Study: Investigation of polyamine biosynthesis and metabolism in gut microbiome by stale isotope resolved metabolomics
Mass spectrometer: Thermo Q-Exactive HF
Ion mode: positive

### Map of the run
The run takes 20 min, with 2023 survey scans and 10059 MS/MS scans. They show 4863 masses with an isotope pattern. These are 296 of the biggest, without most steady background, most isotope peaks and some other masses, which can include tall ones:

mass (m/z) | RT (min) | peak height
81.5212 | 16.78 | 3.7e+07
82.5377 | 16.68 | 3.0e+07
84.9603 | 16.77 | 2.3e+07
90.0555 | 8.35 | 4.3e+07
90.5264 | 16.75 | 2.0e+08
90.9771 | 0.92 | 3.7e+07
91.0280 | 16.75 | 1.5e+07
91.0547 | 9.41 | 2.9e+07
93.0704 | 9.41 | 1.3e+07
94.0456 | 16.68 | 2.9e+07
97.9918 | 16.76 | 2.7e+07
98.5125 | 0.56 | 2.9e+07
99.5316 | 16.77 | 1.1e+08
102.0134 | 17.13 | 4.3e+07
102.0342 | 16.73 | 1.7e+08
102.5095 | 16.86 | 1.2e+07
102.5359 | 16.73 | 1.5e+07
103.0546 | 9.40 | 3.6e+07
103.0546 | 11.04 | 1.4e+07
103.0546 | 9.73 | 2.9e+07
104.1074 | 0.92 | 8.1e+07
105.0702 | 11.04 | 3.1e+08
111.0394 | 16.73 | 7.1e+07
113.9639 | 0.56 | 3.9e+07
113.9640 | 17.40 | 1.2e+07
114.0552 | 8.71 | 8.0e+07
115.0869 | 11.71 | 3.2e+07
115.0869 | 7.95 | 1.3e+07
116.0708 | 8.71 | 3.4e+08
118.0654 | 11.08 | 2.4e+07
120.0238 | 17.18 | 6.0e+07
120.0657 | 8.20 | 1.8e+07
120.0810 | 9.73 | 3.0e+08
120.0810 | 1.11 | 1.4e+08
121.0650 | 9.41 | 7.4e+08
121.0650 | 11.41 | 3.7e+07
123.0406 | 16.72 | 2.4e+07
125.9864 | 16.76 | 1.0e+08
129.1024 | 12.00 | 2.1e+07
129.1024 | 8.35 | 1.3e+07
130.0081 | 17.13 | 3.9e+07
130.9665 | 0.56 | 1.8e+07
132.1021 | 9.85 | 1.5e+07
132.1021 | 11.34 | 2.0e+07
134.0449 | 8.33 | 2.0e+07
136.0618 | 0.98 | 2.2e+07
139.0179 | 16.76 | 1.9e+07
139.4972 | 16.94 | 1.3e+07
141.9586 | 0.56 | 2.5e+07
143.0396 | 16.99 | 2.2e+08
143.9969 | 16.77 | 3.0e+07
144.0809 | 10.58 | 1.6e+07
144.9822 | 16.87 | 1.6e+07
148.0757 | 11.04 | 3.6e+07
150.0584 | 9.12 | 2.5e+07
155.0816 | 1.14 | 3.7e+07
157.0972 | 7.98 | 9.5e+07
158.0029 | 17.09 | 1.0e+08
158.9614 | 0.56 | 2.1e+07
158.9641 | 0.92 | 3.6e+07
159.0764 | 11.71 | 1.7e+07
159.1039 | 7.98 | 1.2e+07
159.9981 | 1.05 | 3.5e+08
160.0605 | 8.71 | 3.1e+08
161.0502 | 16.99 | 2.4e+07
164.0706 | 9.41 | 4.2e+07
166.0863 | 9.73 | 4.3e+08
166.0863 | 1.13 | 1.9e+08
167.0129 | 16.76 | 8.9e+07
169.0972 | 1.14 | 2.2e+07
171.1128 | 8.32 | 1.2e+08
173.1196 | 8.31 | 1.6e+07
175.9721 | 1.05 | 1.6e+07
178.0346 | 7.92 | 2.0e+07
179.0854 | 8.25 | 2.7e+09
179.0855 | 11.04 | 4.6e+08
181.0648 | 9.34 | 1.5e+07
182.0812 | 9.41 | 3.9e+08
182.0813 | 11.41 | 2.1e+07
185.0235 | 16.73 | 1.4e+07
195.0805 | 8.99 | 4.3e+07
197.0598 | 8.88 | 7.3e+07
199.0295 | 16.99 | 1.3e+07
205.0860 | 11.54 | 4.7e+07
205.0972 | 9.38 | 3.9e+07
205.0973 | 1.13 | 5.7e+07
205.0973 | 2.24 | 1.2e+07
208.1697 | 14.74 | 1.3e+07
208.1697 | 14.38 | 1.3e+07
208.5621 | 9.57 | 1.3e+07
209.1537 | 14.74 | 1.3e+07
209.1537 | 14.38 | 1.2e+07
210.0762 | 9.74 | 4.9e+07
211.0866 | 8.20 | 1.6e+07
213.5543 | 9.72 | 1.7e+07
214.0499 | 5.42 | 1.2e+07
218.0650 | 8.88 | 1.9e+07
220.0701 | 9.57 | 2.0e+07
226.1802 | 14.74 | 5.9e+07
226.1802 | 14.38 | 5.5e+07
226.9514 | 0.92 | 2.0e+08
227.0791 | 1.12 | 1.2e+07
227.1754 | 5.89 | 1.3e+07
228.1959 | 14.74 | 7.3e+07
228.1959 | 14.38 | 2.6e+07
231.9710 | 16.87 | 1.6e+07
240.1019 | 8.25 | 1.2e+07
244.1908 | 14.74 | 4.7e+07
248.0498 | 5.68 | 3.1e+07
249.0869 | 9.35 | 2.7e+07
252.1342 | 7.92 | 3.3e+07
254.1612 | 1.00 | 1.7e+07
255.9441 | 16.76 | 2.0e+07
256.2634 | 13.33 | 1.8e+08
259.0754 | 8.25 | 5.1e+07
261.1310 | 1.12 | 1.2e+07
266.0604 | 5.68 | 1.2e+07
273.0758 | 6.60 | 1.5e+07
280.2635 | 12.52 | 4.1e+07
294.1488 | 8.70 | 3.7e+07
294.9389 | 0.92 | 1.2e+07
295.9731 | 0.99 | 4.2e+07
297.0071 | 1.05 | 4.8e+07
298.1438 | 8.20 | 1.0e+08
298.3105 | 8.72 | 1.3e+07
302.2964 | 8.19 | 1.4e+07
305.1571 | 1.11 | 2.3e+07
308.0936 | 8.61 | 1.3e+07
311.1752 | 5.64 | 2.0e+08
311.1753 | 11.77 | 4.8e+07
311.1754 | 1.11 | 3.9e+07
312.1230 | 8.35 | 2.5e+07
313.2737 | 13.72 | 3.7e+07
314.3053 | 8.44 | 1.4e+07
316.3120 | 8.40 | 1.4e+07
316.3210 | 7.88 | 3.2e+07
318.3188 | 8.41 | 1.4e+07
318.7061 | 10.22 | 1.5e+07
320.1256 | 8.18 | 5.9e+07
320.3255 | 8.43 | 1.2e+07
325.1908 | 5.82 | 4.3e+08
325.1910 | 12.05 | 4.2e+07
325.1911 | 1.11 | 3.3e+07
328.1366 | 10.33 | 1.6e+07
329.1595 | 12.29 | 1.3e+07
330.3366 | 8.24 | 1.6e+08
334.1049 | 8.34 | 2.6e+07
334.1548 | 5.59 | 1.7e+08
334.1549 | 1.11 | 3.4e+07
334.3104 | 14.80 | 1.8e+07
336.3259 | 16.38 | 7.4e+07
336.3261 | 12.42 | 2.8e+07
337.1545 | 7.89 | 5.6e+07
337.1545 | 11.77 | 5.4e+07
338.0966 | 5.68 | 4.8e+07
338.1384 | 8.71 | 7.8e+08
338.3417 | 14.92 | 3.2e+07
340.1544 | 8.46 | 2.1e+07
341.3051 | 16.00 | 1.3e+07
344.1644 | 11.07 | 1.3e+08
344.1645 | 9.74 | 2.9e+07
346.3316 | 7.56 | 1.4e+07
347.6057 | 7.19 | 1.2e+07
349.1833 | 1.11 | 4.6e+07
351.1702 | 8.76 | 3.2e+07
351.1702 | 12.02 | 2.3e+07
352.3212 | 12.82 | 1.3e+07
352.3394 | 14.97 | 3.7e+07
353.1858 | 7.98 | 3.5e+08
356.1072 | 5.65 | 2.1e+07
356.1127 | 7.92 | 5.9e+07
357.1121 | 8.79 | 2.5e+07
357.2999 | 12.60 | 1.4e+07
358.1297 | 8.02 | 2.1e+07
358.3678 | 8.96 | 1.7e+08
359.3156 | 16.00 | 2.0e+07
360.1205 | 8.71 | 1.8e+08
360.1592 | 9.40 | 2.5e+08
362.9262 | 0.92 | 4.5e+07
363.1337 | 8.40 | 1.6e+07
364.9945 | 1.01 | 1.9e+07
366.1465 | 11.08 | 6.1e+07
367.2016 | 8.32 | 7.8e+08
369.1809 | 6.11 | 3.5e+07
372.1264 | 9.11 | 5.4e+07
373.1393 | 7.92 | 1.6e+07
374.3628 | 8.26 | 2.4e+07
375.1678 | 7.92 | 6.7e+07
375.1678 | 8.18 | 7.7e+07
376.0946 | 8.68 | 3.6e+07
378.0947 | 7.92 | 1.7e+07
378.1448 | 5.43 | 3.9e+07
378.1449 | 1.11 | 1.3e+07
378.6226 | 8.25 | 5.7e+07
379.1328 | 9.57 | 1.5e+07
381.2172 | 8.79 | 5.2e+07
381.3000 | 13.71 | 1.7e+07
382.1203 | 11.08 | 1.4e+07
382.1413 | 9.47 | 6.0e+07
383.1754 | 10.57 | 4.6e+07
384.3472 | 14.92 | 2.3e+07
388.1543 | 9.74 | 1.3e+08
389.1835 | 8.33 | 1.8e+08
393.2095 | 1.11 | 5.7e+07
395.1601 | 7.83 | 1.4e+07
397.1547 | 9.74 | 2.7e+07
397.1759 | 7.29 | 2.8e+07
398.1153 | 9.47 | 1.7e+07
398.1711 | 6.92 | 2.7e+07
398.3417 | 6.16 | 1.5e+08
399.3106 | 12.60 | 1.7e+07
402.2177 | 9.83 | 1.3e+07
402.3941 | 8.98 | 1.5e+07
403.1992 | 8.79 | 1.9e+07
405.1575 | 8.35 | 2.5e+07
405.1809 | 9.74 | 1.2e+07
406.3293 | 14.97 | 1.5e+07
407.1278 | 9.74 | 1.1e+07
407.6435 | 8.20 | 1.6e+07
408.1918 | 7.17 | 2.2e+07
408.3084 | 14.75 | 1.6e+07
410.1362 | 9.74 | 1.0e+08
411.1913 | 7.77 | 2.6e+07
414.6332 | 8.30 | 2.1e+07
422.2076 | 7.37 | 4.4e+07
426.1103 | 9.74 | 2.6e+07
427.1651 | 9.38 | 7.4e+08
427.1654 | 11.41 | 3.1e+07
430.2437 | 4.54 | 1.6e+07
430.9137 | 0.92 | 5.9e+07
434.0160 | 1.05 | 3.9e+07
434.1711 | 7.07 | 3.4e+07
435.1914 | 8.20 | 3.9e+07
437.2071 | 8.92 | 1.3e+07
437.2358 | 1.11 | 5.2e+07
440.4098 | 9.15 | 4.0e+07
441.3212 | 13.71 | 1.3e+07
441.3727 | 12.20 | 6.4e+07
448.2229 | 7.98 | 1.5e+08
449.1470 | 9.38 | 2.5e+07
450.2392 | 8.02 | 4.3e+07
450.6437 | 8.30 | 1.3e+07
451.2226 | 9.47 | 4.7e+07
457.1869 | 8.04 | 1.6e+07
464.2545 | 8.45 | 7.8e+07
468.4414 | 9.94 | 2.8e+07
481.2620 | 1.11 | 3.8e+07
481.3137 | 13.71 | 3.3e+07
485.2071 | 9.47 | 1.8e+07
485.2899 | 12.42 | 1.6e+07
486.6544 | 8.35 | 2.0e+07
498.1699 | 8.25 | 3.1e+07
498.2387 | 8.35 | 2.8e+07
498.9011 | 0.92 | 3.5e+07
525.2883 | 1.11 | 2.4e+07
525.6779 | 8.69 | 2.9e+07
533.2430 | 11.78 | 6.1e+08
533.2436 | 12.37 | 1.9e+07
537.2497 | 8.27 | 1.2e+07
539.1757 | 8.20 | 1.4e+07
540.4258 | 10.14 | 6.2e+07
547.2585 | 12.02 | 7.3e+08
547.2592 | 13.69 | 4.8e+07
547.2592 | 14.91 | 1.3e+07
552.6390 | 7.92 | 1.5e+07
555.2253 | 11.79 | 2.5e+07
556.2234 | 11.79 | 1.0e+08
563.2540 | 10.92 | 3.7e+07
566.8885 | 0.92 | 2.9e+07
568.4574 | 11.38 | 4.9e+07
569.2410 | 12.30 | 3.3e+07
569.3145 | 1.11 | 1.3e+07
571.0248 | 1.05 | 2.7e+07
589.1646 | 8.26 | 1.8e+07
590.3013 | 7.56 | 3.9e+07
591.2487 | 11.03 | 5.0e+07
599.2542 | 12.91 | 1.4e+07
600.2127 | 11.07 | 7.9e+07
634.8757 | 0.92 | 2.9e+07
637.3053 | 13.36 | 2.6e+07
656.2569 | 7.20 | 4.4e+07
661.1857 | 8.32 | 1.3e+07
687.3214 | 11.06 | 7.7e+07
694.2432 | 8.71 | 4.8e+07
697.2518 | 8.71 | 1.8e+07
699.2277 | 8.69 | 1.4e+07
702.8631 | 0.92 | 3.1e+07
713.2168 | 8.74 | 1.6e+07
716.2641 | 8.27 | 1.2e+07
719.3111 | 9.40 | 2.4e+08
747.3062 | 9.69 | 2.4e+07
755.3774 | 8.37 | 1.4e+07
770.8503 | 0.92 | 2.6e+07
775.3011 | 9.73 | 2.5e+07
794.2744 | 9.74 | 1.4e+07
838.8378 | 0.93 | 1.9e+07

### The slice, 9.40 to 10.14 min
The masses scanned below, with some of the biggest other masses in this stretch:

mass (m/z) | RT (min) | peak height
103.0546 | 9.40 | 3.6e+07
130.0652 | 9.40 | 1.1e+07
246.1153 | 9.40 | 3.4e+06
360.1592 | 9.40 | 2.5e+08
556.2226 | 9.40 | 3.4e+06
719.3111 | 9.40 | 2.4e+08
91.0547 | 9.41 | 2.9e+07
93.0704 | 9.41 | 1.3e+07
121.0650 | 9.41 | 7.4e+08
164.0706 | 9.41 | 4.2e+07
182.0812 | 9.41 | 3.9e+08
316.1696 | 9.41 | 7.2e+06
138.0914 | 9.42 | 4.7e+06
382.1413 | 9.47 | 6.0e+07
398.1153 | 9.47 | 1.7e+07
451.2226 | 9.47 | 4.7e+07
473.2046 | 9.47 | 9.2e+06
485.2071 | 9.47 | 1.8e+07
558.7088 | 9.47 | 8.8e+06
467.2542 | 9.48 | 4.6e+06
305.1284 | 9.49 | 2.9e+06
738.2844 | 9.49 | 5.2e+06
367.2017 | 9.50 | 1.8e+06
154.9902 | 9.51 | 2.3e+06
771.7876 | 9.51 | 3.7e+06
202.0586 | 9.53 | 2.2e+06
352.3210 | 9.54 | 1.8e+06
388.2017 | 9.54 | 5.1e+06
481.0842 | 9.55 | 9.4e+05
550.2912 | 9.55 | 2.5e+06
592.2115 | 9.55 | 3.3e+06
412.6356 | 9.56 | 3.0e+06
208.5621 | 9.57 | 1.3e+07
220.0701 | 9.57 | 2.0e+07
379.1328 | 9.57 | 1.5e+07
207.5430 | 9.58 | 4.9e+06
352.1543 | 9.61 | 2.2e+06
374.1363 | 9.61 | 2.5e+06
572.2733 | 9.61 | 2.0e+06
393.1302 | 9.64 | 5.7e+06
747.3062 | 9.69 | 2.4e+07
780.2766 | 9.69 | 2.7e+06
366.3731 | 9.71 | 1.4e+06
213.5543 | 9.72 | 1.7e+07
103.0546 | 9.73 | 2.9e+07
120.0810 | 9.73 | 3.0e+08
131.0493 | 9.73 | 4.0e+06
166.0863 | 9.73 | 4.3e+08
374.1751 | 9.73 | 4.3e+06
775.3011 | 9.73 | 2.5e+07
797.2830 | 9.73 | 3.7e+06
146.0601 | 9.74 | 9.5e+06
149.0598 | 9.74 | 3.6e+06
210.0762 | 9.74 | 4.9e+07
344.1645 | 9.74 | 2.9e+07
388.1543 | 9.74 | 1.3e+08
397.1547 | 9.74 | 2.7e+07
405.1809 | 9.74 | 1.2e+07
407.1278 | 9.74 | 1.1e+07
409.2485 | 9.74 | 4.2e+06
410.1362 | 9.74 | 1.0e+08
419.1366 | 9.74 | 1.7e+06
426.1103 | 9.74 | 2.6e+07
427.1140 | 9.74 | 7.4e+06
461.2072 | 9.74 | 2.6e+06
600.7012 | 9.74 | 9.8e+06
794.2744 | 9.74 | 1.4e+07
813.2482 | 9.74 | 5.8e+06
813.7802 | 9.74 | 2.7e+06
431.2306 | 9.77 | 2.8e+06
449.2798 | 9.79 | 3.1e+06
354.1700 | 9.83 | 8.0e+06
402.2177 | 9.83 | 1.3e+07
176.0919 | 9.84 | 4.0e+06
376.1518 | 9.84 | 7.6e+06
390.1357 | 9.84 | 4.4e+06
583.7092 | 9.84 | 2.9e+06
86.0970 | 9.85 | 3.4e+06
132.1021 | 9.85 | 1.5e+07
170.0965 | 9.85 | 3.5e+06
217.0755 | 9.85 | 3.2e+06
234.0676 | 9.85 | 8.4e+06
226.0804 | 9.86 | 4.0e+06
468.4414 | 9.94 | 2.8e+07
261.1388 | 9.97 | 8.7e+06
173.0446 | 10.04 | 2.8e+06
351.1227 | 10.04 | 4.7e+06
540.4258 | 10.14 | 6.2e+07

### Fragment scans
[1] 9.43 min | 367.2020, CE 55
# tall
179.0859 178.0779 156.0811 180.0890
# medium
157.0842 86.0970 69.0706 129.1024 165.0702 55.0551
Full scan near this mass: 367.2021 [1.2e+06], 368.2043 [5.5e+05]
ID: Ion C22H27N2O3+, likely [M+H]+ of C22H26N2O3; structure open. Estimated probability 0.94. Likely class: Fluorenes.
Peak formulas, by exact mass:
- 179.0859: C14H11+
- 178.0779: C14H10+•
- 165.0702: C13H9+
- 156.0811: C11H10N+
- 129.1024: C6H13N2O+
- 86.0970: C5H12N+
- 69.0706: C5H9+
- 55.0551: C4H7+
Possible structures for C22H26N2O3 [M+H]+ (probability):
- CC(=O)NCCCCCNC(=O)OCC1c2ccccc2-c2ccccc21 (in silico): 0.22
- none of these: 0.78

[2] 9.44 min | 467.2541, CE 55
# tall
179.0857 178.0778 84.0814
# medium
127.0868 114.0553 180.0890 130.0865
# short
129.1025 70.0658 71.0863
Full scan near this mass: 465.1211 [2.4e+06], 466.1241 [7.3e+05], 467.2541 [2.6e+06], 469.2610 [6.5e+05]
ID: Ion formula C27H35N2O5+; adduct and structure open. Estimated probability 0.99.
Peak formulas, by exact mass:
- 179.0857: C14H11+
- 178.0778: C14H10+•
- 130.0865: C6H12NO2+
- 129.1025: C6H13N2O+
- 127.0868: C6H11N2O+
- 114.0553: C5H8NO2+
- 84.0814: C5H10N+
- 70.0658: C4H8N+

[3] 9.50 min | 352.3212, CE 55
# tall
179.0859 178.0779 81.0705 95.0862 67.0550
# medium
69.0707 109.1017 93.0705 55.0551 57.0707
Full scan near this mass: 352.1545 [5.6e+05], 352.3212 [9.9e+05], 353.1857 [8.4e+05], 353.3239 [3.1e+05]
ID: Ion C22H42NO2+, likely [M+NH4]+ of C22H38O2; structure open. Estimated probability 0.77.
Peak formulas, by exact mass:
- 109.1017: C8H13+
- 95.0862: C7H11+
- 93.0705: C7H9+
- 81.0705: C6H9+
- 69.0707: C5H9+
- 67.0550: C5H7+
- 57.0707: C4H9+
- 55.0551: C4H7+

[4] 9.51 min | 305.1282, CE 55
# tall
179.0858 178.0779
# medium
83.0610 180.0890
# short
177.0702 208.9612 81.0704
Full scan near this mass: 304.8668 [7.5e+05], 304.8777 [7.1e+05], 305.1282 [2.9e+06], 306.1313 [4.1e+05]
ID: Tentative composition C19H17N2O2+. May be an in-source fragment. Estimated probability 0.78.
Peak formulas, by exact mass:
- 179.0858: C14H11+
- 178.0779: C14H10+•
- 83.0610: C4H7N2+

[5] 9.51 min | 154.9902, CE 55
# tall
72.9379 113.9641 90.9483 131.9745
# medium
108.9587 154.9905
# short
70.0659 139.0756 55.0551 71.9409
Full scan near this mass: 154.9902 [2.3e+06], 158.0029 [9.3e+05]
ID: Likely inorganic or metal-containing ion. Estimated probability 0.80.

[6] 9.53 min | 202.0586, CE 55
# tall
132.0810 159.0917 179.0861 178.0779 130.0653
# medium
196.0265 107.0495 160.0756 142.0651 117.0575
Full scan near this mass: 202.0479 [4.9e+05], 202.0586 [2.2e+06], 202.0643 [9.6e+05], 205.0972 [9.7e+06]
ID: Low-mass fragments fit 107.0495 C7H7O+. No formula scored well. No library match.

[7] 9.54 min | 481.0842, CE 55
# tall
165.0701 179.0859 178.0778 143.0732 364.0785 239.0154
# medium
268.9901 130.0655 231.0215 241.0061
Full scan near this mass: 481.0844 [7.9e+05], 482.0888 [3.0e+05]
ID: Low-mass fragments fit 130.0655 C9H8N+. No formula scored well. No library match.

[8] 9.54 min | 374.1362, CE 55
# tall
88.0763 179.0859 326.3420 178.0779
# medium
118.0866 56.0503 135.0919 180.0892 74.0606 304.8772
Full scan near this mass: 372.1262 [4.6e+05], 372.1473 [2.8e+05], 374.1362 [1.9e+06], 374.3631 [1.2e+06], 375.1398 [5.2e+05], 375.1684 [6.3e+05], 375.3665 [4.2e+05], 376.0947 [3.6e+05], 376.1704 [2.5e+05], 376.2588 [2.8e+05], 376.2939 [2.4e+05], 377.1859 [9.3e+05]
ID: Ion C21H21NNaO4+, likely [M+Na]+ of C21H21NO4; structure open. This ion alone may not settle the call. Estimated probability 0.82.
Peak formulas, by exact mass:
- 179.0859: C14H11+
- 178.0779: C14H10+•
- 118.0866: C5H12NO2+
- 88.0763: C4H10NO+
- 74.0606: C3H8NO+
- 56.0503: C3H6N+

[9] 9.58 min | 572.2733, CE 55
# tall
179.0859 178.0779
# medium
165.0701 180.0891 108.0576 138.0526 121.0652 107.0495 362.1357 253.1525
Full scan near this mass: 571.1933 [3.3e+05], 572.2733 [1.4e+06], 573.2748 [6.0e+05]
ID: Ion C31H39N3NaO6+, likely [M+Na]+ of C31H39N3O6; structure open. This ion alone may not settle the call. Estimated probability 0.78.
Peak formulas, by exact mass:
- 362.1357: C17H20N3O6+
- 253.1525: C11H22N2NaO3+
- 179.0859: C14H11+
- 178.0779: C14H10+•
- 165.0701: C13H9+
- 138.0526: C5H9NNaO2+
- 121.0652: C8H9O+
- 107.0495: C7H7O+

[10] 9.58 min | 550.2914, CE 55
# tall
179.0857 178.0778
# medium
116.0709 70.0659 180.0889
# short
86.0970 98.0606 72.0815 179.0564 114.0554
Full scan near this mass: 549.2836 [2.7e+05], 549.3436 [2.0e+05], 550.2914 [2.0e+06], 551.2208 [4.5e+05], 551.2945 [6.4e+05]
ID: Tentative composition C31H40N3O6+. Estimated probability 0.84.
Peak formulas, by exact mass:
- 179.0857: C14H11+
- 178.0778: C14H10+•
- 116.0709: C5H10NO2+
- 86.0970: C5H12N+
- 70.0659: C4H8N+

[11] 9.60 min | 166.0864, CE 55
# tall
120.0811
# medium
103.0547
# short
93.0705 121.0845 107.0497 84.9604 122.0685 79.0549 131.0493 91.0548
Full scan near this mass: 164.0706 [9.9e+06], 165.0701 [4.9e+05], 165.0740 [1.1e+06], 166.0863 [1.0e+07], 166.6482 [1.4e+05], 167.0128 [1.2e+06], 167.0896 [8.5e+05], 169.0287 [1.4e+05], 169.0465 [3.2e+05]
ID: Level 2: Phenylalanine | C9H11NO2 | [M+H]+ | NC(Cc1ccccc1)C(=O)O.
Peak formulas, by exact mass:
- 131.0493: C9H7O+
- 120.0811: C8H10N+
- 107.0497: C7H7O+
- 103.0547: C8H7+
- 93.0705: C7H9+
- 91.0548: C7H7+
- 79.0549: C6H7+

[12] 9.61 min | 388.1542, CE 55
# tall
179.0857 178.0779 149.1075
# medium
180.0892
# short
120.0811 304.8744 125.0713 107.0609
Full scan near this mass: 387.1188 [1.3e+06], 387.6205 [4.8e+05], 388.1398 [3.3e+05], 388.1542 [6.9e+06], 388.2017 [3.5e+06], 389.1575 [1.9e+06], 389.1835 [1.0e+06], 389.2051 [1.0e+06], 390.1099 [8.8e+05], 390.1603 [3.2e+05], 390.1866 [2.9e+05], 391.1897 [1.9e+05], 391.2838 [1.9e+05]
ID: Ion formula C24H22NO4+; adduct and structure open. Estimated probability 1.00.
Peak formulas, by exact mass:
- 179.0857: C14H11+
- 178.0779: C14H10+•
- 120.0811: C8H10N+

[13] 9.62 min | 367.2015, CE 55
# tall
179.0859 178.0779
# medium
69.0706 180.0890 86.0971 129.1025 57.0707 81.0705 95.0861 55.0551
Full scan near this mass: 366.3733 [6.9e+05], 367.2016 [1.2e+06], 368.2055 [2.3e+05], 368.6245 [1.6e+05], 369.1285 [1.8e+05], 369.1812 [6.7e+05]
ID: Ion C22H27N2O3+, likely [M+H]+ of C22H26N2O3; structure open. Estimated probability 0.94.
Peak formulas, by exact mass:
- 179.0859: C14H11+
- 178.0779: C14H10+•
- 129.1025: C6H13N2O+
- 95.0861: C7H11+
- 86.0971: C5H12N+
- 81.0705: C6H9+
- 69.0706: C5H9+
- 57.0707: C4H9+
- 55.0551: C4H7+
Possible structures for C22H26N2O3 [M+H]+ (probability):
- CC(=O)NCCCCCNC(=O)OCC1c2ccccc2-c2ccccc21 (in silico): 0.22
- none of these: 0.78

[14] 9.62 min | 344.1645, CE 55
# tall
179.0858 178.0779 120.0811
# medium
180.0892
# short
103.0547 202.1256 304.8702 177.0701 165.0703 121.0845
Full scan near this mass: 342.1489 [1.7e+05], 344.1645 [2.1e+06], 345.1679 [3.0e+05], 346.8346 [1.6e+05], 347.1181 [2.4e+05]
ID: Ion formula C23H22NO2+; adduct and structure open. Estimated probability 0.95.
Peak formulas, by exact mass:
- 179.0858: C14H11+
- 178.0779: C14H10+•
- 120.0811: C8H10N+

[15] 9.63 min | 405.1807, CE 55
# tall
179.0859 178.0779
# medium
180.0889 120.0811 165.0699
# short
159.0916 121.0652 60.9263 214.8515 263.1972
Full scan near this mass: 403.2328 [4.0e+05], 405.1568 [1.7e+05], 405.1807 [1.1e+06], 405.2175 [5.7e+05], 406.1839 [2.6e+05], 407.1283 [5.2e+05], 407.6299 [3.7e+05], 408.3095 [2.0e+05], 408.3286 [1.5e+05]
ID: Elutes with scan 12, and the two masses fit one molecule, C24H21NO4, as [M+H]+ there and [M+NH4]+ here. [M+NH4]+ of C24H21NO4; best candidate, uncertain: Fmoc-phenylalanine, O=C(NC(Cc1ccccc1)C(=O)O)OCC1c2ccccc2-c2ccccc21. Estimated probability 0.66.
Peak formulas, by exact mass:
- 179.0859: C14H11+
- 178.0779: C14H10+•
- 165.0699: C13H9+
- 159.0916: C10H11N2+
- 120.0811: C8H10N+
Possible structures for C24H21NO4 [M+NH4]+ (probability):
- Fmoc-phenylalanine, O=C(NC(Cc1ccccc1)C(=O)O)OCC1c2ccccc2-c2ccccc21: 0.66
- none of these: 0.34

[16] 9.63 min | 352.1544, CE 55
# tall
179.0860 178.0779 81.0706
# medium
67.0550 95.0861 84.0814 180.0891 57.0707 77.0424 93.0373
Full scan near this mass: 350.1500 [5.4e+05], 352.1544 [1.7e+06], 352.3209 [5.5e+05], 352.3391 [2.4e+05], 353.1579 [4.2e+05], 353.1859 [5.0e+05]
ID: Appears at about the same time as scan 8, and the two masses fit one molecule, C21H21NO4, as [M+Na]+ there and [M+H]+ here. The ion is then C21H22NO4+.
Peak formulas, by exact mass:
- 179.0860: C14H11+
- 178.0779: C14H10+•
- 95.0861: C7H11+
- 84.0814: C5H10N+
- 81.0706: C6H9+
- 67.0550: C5H7+
- 57.0707: C4H9+

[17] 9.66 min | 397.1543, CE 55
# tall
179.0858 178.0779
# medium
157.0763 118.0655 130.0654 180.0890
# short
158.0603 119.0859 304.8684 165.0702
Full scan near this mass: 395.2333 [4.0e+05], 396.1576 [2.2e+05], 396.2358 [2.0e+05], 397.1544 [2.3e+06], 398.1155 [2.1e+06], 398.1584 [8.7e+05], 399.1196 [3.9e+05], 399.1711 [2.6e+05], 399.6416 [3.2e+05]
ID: Ion C25H21N2O3+, likely [M+H]+ of C25H20N2O3; structure open. Estimated probability 0.88. Likely class: Fluorenes.
Peak formulas, by exact mass:
- 179.0858: C14H11+
- 178.0779: C14H10+•
- 158.0603: C10H8NO+
- 157.0763: C10H9N2+
- 130.0654: C9H8N+
- 118.0655: C8H8N+
Possible structures for C25H20N2O3 [M+H]+ (probability):
- O=C(NCC(=O)c1c[nH]c2ccccc12)OCC1c2ccccc2-c2ccccc21 (in silico): 0.19
- none of these: 0.81

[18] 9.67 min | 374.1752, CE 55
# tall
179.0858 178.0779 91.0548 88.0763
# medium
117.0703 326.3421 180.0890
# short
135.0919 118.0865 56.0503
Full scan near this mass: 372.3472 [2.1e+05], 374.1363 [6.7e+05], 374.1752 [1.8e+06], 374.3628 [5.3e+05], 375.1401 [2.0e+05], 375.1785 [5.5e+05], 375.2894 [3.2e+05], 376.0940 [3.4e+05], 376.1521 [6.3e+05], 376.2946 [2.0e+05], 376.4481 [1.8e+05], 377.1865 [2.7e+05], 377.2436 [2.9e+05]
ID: Ion formula C24H24NO3+; adduct and structure open. Estimated probability 0.93. Likely class: Fluorenes.
Peak formulas, by exact mass:
- 179.0858: C14H11+
- 178.0779: C14H10+•
- 117.0703: C9H9+
- 91.0548: C7H7+
- 88.0763: C4H10NO+
Possible structures for C24H23NO3 [M+H]+ (probability):
- O=C(NC(CO)Cc1ccccc1)OCC1c2ccccc2-c2ccccc21: 0.10
- none of these: 0.90

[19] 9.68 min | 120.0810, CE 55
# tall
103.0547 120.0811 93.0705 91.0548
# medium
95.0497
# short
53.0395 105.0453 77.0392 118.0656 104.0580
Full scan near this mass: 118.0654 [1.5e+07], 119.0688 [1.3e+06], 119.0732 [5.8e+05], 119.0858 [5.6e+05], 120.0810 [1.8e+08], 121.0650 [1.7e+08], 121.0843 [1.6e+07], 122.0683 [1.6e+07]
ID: Appears at about the same time as scan 11, which has this ion among its fragments, so it may be a piece broken off in the ion source. From this scan alone: Ion formula C8H10N+; adduct and structure open. May be an in-source fragment. Estimated probability 1.00.
Peak formulas, by exact mass:
- 120.0811: precursor
- 103.0547: C8H7+
- 93.0705: C7H9+
- 91.0548: C7H7+
- 53.0395: C4H5+

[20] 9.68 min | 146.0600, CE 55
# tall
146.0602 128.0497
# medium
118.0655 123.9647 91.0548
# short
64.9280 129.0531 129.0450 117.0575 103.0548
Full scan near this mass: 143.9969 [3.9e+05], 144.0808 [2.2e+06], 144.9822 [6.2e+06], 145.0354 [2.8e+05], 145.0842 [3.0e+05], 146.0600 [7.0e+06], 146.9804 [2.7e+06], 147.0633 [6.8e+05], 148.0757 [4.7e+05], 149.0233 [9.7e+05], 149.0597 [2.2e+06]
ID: Ion formula C9H8NO+; adduct and structure open. Estimated probability 1.00. Likely class: Isoquinolines and derivatives. May be an in-source fragment.
Peak formulas, by exact mass:
- 146.0602: precursor
- 128.0497: C9H6N+
- 118.0655: C8H8N+
- 91.0548: C7H7+

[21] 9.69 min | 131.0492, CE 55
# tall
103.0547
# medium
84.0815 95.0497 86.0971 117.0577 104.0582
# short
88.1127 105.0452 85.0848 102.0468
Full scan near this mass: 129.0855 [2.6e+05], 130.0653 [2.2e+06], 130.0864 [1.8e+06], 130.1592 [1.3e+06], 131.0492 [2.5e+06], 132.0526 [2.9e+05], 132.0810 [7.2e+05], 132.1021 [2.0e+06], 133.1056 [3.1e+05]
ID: Neutral losses: CO to 103.0547. Low-mass fragments fit 103.0547 C8H7+, 95.0497 C6H7O+, 84.0815 C5H10N+. Often a marker: 84.0815 (lysine or pipecolate immonium); isomers are possible. No formula scored well. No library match.

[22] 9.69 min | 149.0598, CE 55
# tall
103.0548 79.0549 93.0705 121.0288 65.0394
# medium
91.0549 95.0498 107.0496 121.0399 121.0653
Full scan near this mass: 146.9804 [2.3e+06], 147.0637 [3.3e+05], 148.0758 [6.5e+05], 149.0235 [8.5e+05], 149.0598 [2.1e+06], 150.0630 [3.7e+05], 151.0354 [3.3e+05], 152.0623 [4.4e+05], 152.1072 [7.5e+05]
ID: Ion formula C9H9O2+; adduct and structure open. Estimated probability 1.00.
Peak formulas, by exact mass:
- 121.0653: C8H9O+
- 121.0288: C7H5O2+
- 107.0496: C7H7O+
- 103.0548: C8H7+
- 95.0498: C6H7O+
- 93.0705: C7H9+
- 91.0549: C7H7+
- 79.0549: C6H7+
- 65.0394: C5H5+

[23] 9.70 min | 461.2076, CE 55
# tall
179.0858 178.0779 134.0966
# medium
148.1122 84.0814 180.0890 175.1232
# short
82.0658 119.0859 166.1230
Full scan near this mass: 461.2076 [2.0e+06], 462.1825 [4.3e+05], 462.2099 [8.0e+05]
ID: Ion formula C27H29N2O5+; adduct and structure open. Estimated probability 0.95.
Peak formulas, by exact mass:
- 179.0858: C14H11+
- 178.0779: C14H10+•
- 175.1232: C11H15N2+
- 148.1122: C10H14N+
- 134.0966: C9H12N+
- 84.0814: C5H10N+

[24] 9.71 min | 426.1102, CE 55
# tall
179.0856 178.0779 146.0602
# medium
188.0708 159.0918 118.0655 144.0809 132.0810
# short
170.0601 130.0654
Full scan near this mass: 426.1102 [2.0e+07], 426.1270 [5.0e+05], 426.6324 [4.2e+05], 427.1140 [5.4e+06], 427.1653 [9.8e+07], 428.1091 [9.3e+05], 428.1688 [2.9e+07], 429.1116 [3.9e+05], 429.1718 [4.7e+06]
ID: Comes out with scan 15, and together they fit one molecule, C24H21NO4, as [M+NH4]+ there and [M+K]+ here. [M+K]+ of C24H21NO4; best candidate, uncertain: Fmoc-phenylalanine, O=C(NC(Cc1ccccc1)C(=O)O)OCC1c2ccccc2-c2ccccc21. This ion alone may not settle the call. Estimated probability 0.62.
Peak formulas, by exact mass:
- 188.0708: C11H10NO2+
- 179.0856: C14H11+
- 178.0779: C14H10+•
- 170.0601: C11H8NO+
- 146.0602: C9H8NO+
- 144.0809: C10H10N+
- 132.0810: C9H10N+
- 130.0654: C9H8N+
- 118.0655: C8H8N+

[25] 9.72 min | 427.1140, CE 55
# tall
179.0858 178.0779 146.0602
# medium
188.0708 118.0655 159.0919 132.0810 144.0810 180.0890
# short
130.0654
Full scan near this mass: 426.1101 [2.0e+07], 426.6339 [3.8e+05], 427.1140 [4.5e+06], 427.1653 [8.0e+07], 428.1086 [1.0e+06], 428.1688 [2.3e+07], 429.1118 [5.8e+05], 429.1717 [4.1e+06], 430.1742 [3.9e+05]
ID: Ranked ion formulas (unconfirmed): C21H19N2O8+, score 0.67. Top candidate: [M+H]+ of C21H18N2O8. Under C21H19N2O8+: peaks explained: 188.0708 C11H10NO2+, 179.0858 C14H11+, 159.0919 C10H11N2+, 146.0602 C9H8NO+, 144.0810 C10H10N+, 132.0810 C9H10N+, 130.0654 C9H8N+, 118.0655 C8H8N+. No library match. The spectrum may be mixed.

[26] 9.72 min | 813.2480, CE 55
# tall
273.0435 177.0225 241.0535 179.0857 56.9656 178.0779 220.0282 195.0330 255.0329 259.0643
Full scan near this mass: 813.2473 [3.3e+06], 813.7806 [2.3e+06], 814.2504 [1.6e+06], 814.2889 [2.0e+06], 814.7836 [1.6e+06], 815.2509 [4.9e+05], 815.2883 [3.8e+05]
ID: No formula scored well. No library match.

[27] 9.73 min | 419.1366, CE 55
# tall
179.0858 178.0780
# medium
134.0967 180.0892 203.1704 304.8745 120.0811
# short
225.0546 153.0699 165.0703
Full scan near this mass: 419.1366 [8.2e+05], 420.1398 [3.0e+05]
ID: Comes out with scan 17, and the two masses fit one molecule, C25H20N2O3, as [M+H]+ there and [M+Na]+ here. The ion is then C25H20N2NaO3+.
Peak formulas, by exact mass:
- 225.0546: C14H9O3+
- 179.0858: C14H11+
- 178.0780: C14H10+•
- 134.0967: C9H12N+
- 120.0811: C8H10N+

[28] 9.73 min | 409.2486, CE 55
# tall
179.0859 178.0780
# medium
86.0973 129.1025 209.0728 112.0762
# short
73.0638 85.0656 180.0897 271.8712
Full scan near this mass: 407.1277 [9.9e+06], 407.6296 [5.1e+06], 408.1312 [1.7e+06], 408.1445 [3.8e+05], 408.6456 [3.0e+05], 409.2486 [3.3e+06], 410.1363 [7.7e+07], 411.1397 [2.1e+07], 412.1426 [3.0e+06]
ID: Tentative composition C25H33N2O3+. Estimated probability 0.86.
Peak formulas, by exact mass:
- 179.0859: C14H11+
- 178.0780: C14H10+•
- 129.1025: C6H13N2O+
- 112.0762: C6H10NO+
- 86.0973: C5H12N+

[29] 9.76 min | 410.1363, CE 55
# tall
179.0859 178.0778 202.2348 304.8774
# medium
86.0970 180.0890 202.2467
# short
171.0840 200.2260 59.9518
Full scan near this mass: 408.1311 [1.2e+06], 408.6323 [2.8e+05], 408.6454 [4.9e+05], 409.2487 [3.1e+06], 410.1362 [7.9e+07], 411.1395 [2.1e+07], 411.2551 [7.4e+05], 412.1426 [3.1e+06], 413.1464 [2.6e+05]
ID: Comes out with scan 15, and the two masses fit one molecule, C24H21NO4, as [M+NH4]+ there and [M+Na]+ here. [M+Na]+ of C24H21NO4; best candidate, uncertain: Fmoc-phenylalanine, O=C(NC(Cc1ccccc1)C(=O)O)OCC1c2ccccc2-c2ccccc21. This ion alone may not settle the call. Estimated probability 0.62.
Peak formulas, by exact mass:
- 179.0859: C14H11+
- 178.0778: C14H10+•
- 86.0970: C5H12N+

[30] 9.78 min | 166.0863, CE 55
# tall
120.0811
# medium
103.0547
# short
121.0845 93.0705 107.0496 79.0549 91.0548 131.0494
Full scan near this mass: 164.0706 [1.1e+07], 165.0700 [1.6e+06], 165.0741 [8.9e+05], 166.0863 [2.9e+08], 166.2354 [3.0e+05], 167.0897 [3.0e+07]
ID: Level 2: Phenylalanine | C9H11NO2 | [M+H]+ | C(=O)(O)C(N)Cc1ccccc1.
Peak formulas, by exact mass:
- 131.0494: C9H7O+
- 120.0811: C8H10N+
- 107.0496: C7H7O+
- 103.0547: C8H7+
- 93.0705: C7H9+
- 91.0548: C7H7+
- 79.0549: C6H7+

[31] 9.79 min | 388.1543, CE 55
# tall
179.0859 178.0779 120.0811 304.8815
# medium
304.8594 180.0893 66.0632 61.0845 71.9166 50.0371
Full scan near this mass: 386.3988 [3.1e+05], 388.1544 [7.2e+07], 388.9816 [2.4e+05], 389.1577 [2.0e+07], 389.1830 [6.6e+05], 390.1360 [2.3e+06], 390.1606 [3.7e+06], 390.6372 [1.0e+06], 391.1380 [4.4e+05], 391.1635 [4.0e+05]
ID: Elutes with scan 15, and the two masses fit one molecule, C24H21NO4, as [M+NH4]+ there and [M+H]+ here. [M+H]+ of C24H21NO4; best candidate, uncertain: Fmoc-phenylalanine, O=C(NC(Cc1ccccc1)C(=O)O)OCC1c2ccccc2-c2ccccc21. This ion alone may not settle the call. Estimated probability 0.57.
Peak formulas, by exact mass:
- 179.0859: C14H11+
- 178.0779: C14H10+•
- 120.0811: C8H10N+

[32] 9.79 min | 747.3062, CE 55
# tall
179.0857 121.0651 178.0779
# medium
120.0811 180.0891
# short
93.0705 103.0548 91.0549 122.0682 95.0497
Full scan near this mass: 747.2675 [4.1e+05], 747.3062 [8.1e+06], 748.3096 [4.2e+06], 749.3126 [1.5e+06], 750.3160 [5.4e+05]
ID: Low-mass fragments fit 121.0651 C8H9O+, 120.0811 C8H10N+. Often a marker: 120.0811 (phenylalanine immonium); isomers are possible. No formula scored well. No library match.

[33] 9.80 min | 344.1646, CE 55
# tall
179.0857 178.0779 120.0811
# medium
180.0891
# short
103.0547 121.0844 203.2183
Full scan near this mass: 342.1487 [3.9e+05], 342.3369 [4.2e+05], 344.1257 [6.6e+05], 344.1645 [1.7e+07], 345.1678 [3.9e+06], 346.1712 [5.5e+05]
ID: Ion formula C23H22NO2+; adduct and structure open. Estimated probability 0.95.
Peak formulas, by exact mass:
- 179.0857: C14H11+
- 178.0779: C14H10+•
- 120.0811: C8H10N+

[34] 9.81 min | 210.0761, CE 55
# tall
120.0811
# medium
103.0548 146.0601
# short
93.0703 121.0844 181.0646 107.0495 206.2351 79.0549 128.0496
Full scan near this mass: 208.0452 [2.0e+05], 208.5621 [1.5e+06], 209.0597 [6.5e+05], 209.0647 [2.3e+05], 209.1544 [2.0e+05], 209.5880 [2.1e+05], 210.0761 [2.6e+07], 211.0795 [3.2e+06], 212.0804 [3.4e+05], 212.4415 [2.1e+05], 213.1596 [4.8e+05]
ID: Likely 2-(carboxyamino)-3-phenylpropanoic acid, O=C(O)NC(Cc1ccccc1)C(=O)O (C10H11NO4, [M+H]+). Estimated probability 0.74. Likely class: Carboxylic acids and derivatives.
Peak formulas, by exact mass:
- 146.0601: C9H8NO+
- 120.0811: C8H10N+ phenylalanine immonium
- 103.0548: C8H7+
Possible structures for C10H11NO4 [M+H]+ (probability):
- 2-(carboxyamino)-3-phenylpropanoic acid, O=C(O)NC(Cc1ccccc1)C(=O)O: 0.74
- none of these: 0.26

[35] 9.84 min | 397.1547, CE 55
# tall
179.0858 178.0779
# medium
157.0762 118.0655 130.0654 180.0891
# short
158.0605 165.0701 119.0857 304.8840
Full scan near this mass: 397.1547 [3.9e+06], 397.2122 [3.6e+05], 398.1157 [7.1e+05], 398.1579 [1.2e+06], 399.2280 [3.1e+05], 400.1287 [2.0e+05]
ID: Ion C25H21N2O3+, likely [M+H]+ of C25H20N2O3; structure open. Estimated probability 0.88.
Peak formulas, by exact mass:
- 179.0858: C14H11+
- 178.0779: C14H10+•
- 158.0605: C10H8NO+
- 157.0762: C10H9N2+
- 130.0654: C9H8N+
- 118.0655: C8H8N+
Possible structures for C25H20N2O3 [M+H]+ (probability):
- O=C(NCC(=O)c1c[nH]c2ccccc12)OCC1c2ccccc2-c2ccccc21 (in silico): 0.19
- none of these: 0.81

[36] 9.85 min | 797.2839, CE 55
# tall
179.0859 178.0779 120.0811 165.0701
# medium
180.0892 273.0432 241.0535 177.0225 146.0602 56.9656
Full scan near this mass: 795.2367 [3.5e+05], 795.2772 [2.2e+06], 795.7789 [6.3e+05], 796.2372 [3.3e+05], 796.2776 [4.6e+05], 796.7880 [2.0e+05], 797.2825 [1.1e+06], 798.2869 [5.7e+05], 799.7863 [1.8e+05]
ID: This mass peaks at the same time as that of scan 15, and together they fit one molecule, C24H21NO4, as [M+NH4]+ there and [2M+Na]+ here. [2M+Na]+ of C24H21NO4; best candidate, uncertain: Fmoc-phenylalanine, O=C(NC(Cc1ccccc1)C(=O)O)OCC1c2ccccc2-c2ccccc21. This ion alone may not settle the call. Estimated probability 0.58.
Peak formulas, by exact mass:
- 179.0859: C14H11+
- 178.0779: C14H10+•
- 165.0701: C13H9+
- 146.0602: C9H8NO+
- 120.0811: C8H10N+

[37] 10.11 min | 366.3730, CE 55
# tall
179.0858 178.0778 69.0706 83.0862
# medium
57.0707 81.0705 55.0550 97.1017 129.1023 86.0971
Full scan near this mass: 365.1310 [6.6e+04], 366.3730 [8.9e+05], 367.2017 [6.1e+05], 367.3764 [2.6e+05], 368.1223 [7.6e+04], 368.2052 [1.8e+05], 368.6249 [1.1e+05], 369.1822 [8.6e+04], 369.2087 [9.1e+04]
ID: Ion formula C24H48NO+; adduct and structure open.

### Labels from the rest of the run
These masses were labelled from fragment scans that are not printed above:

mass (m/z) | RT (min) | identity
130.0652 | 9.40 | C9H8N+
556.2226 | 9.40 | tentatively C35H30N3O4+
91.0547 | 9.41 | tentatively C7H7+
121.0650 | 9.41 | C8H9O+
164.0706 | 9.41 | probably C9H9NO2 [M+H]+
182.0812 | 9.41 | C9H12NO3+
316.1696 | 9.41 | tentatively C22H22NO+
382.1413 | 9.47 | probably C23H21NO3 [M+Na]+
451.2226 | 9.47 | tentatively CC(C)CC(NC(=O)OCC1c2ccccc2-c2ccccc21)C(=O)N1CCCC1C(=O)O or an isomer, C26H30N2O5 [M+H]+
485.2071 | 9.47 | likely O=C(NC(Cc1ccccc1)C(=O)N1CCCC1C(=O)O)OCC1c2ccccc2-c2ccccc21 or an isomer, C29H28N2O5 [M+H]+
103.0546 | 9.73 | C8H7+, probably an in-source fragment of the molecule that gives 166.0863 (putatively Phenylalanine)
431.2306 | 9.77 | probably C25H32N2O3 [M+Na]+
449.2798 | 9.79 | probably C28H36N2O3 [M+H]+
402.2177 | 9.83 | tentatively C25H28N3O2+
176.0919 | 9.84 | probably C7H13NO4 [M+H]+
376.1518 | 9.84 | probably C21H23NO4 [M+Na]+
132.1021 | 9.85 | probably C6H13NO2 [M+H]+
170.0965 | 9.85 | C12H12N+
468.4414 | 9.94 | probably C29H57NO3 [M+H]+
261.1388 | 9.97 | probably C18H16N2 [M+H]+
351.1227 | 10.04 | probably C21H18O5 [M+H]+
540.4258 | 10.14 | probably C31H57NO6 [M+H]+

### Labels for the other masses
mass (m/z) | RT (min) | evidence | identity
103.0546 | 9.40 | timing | probably [M+H-H2O]+ of the molecule that gives 121.0650 (C8H8O)
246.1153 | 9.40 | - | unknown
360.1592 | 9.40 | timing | probably [M+H]+ of the molecule that gives 382.1413 (C23H21NO3)
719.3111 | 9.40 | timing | probably [2M+H]+ of the molecule that gives 382.1413 (C23H21NO3)
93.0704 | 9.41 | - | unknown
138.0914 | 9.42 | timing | probably [M+NH4]+ of the molecule that gives 121.0650 (C8H8O)
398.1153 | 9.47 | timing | probably [M+K]+ of the molecule that gives 382.1413 (C23H21NO3)
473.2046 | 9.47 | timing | probably [M+Na]+ of the molecule that gives 451.2226 (C26H30N2O5)
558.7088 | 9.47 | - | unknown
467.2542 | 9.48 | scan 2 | C27H35N2O5+
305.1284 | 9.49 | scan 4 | tentatively C19H17N2O2+
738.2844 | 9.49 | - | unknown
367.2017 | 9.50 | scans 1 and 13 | probably C22H26N2O3 [M+H]+
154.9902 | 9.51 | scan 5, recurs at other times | probably an inorganic or metal-containing ion (perhaps background, or a peak's tail)
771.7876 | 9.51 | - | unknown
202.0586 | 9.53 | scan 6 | unknown
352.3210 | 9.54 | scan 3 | probably C22H38O2 [M+NH4]+
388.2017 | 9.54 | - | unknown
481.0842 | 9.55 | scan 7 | unknown
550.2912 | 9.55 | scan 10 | tentatively C31H40N3O6+
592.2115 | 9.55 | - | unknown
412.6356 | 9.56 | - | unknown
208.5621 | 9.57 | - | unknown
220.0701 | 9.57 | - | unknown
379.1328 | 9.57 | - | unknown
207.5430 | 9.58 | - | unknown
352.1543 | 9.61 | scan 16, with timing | probably [M+H]+ of the molecule that gives 374.1363 (C21H21NO4)
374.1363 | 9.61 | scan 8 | probably C21H21NO4 [M+Na]+
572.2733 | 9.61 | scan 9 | probably C31H39N3O6 [M+Na]+
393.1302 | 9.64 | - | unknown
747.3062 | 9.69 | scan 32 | unknown
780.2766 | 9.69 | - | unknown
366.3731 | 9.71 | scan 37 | probably C24H48NO+
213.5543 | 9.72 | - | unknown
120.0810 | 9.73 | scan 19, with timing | C8H10N+, probably an in-source fragment of the molecule that gives 166.0863 (putatively Phenylalanine)
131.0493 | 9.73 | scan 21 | unknown
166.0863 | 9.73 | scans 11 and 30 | putatively Phenylalanine, C9H11NO2 [M+H]+
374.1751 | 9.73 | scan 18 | C24H24NO3+
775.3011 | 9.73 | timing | probably [2M+H]+ of the molecule that gives 388.1543 (tentatively Fmoc-phenylalanine)
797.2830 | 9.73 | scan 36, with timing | probably [2M+Na]+ of the molecule that gives 388.1543 (tentatively Fmoc-phenylalanine)
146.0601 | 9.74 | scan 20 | C9H8NO+
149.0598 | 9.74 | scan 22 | C9H9O2+
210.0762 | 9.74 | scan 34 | likely 2-(carboxyamino)-3-phenylpropanoic acid, C10H11NO4 [M+H]+
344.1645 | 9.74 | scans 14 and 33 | C23H22NO2+
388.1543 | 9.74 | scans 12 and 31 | tentatively Fmoc-phenylalanine, C24H21NO4 [M+H]+
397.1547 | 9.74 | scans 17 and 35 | probably C25H20N2O3 [M+H]+
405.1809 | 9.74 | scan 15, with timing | probably [M+NH4]+ of the molecule that gives 388.1543 (tentatively Fmoc-phenylalanine)
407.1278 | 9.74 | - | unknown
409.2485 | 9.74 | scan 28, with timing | probably [M+H]+ of the molecule that gives 431.2306 (C25H32N2O3)
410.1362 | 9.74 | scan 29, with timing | probably [M+Na]+ of the molecule that gives 388.1543 (tentatively Fmoc-phenylalanine)
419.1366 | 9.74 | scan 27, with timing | probably [M+Na]+ of the molecule that gives 397.1547 (C25H20N2O3)
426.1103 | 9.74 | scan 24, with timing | probably [M+K]+ of the molecule that gives 388.1543 (tentatively Fmoc-phenylalanine)
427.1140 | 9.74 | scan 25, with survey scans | probably an isotope peak of 426.1103
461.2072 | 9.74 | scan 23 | C27H29N2O5+
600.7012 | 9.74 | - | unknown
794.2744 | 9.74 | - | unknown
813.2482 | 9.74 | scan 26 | unknown
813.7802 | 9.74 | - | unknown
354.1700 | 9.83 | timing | probably [M+H]+ of the molecule that gives 376.1518 (C21H23NO4)
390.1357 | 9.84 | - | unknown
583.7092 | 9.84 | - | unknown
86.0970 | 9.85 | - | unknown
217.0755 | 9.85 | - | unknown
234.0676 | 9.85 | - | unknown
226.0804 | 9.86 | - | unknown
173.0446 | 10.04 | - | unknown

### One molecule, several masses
- At 9.41 min, 3 masses probably come from one molecule, C8H8O: 121.0650 [M+H]+, 138.0914 [M+NH4]+ and 103.0546 [M+H-H2O]+.
- At 9.47 min, 2 masses probably come from one molecule, tentatively CC(C)CC(NC(=O)OCC1c2ccccc2-c2ccccc21)C(=O)N1CCCC1C(=O)O or an isomer (C26H30N2O5): 451.2226 [M+H]+ and 473.2046 [M+Na]+.
- At 9.47 min, 4 masses probably come from one molecule, C23H21NO3: 382.1413 [M+Na]+, 360.1592 [M+H]+, 398.1153 [M+K]+ and 719.3111 [2M+H]+.
- At 9.61 min, 2 masses probably come from one molecule, C21H21NO4: 374.1363 [M+Na]+ and 352.1543 [M+H]+.
- At 9.73 min, 3 masses probably come from one molecule, putatively Phenylalanine (C9H11NO2): 166.0863 [M+H]+, 103.0546 fragment and 120.0810 fragment.
- At 9.74 min, 6 masses probably come from one molecule, tentatively Fmoc-phenylalanine (C24H21NO4): 388.1543 [M+H]+, 410.1362 [M+Na]+, 405.1809 [M+NH4]+, 426.1103 [M+K]+, 775.3011 [2M+H]+ and 797.2830 [2M+Na]+.
- At 9.74 min, 2 masses probably come from one molecule, C25H20N2O3: 397.1547 [M+H]+ and 419.1366 [M+Na]+.
- At 9.77 min, 2 masses probably come from one molecule, C25H32N2O3: 431.2306 [M+Na]+ and 409.2485 [M+H]+.
- At 9.84 min, 2 masses probably come from one molecule, C21H23NO4: 376.1518 [M+Na]+ and 354.1700 [M+H]+.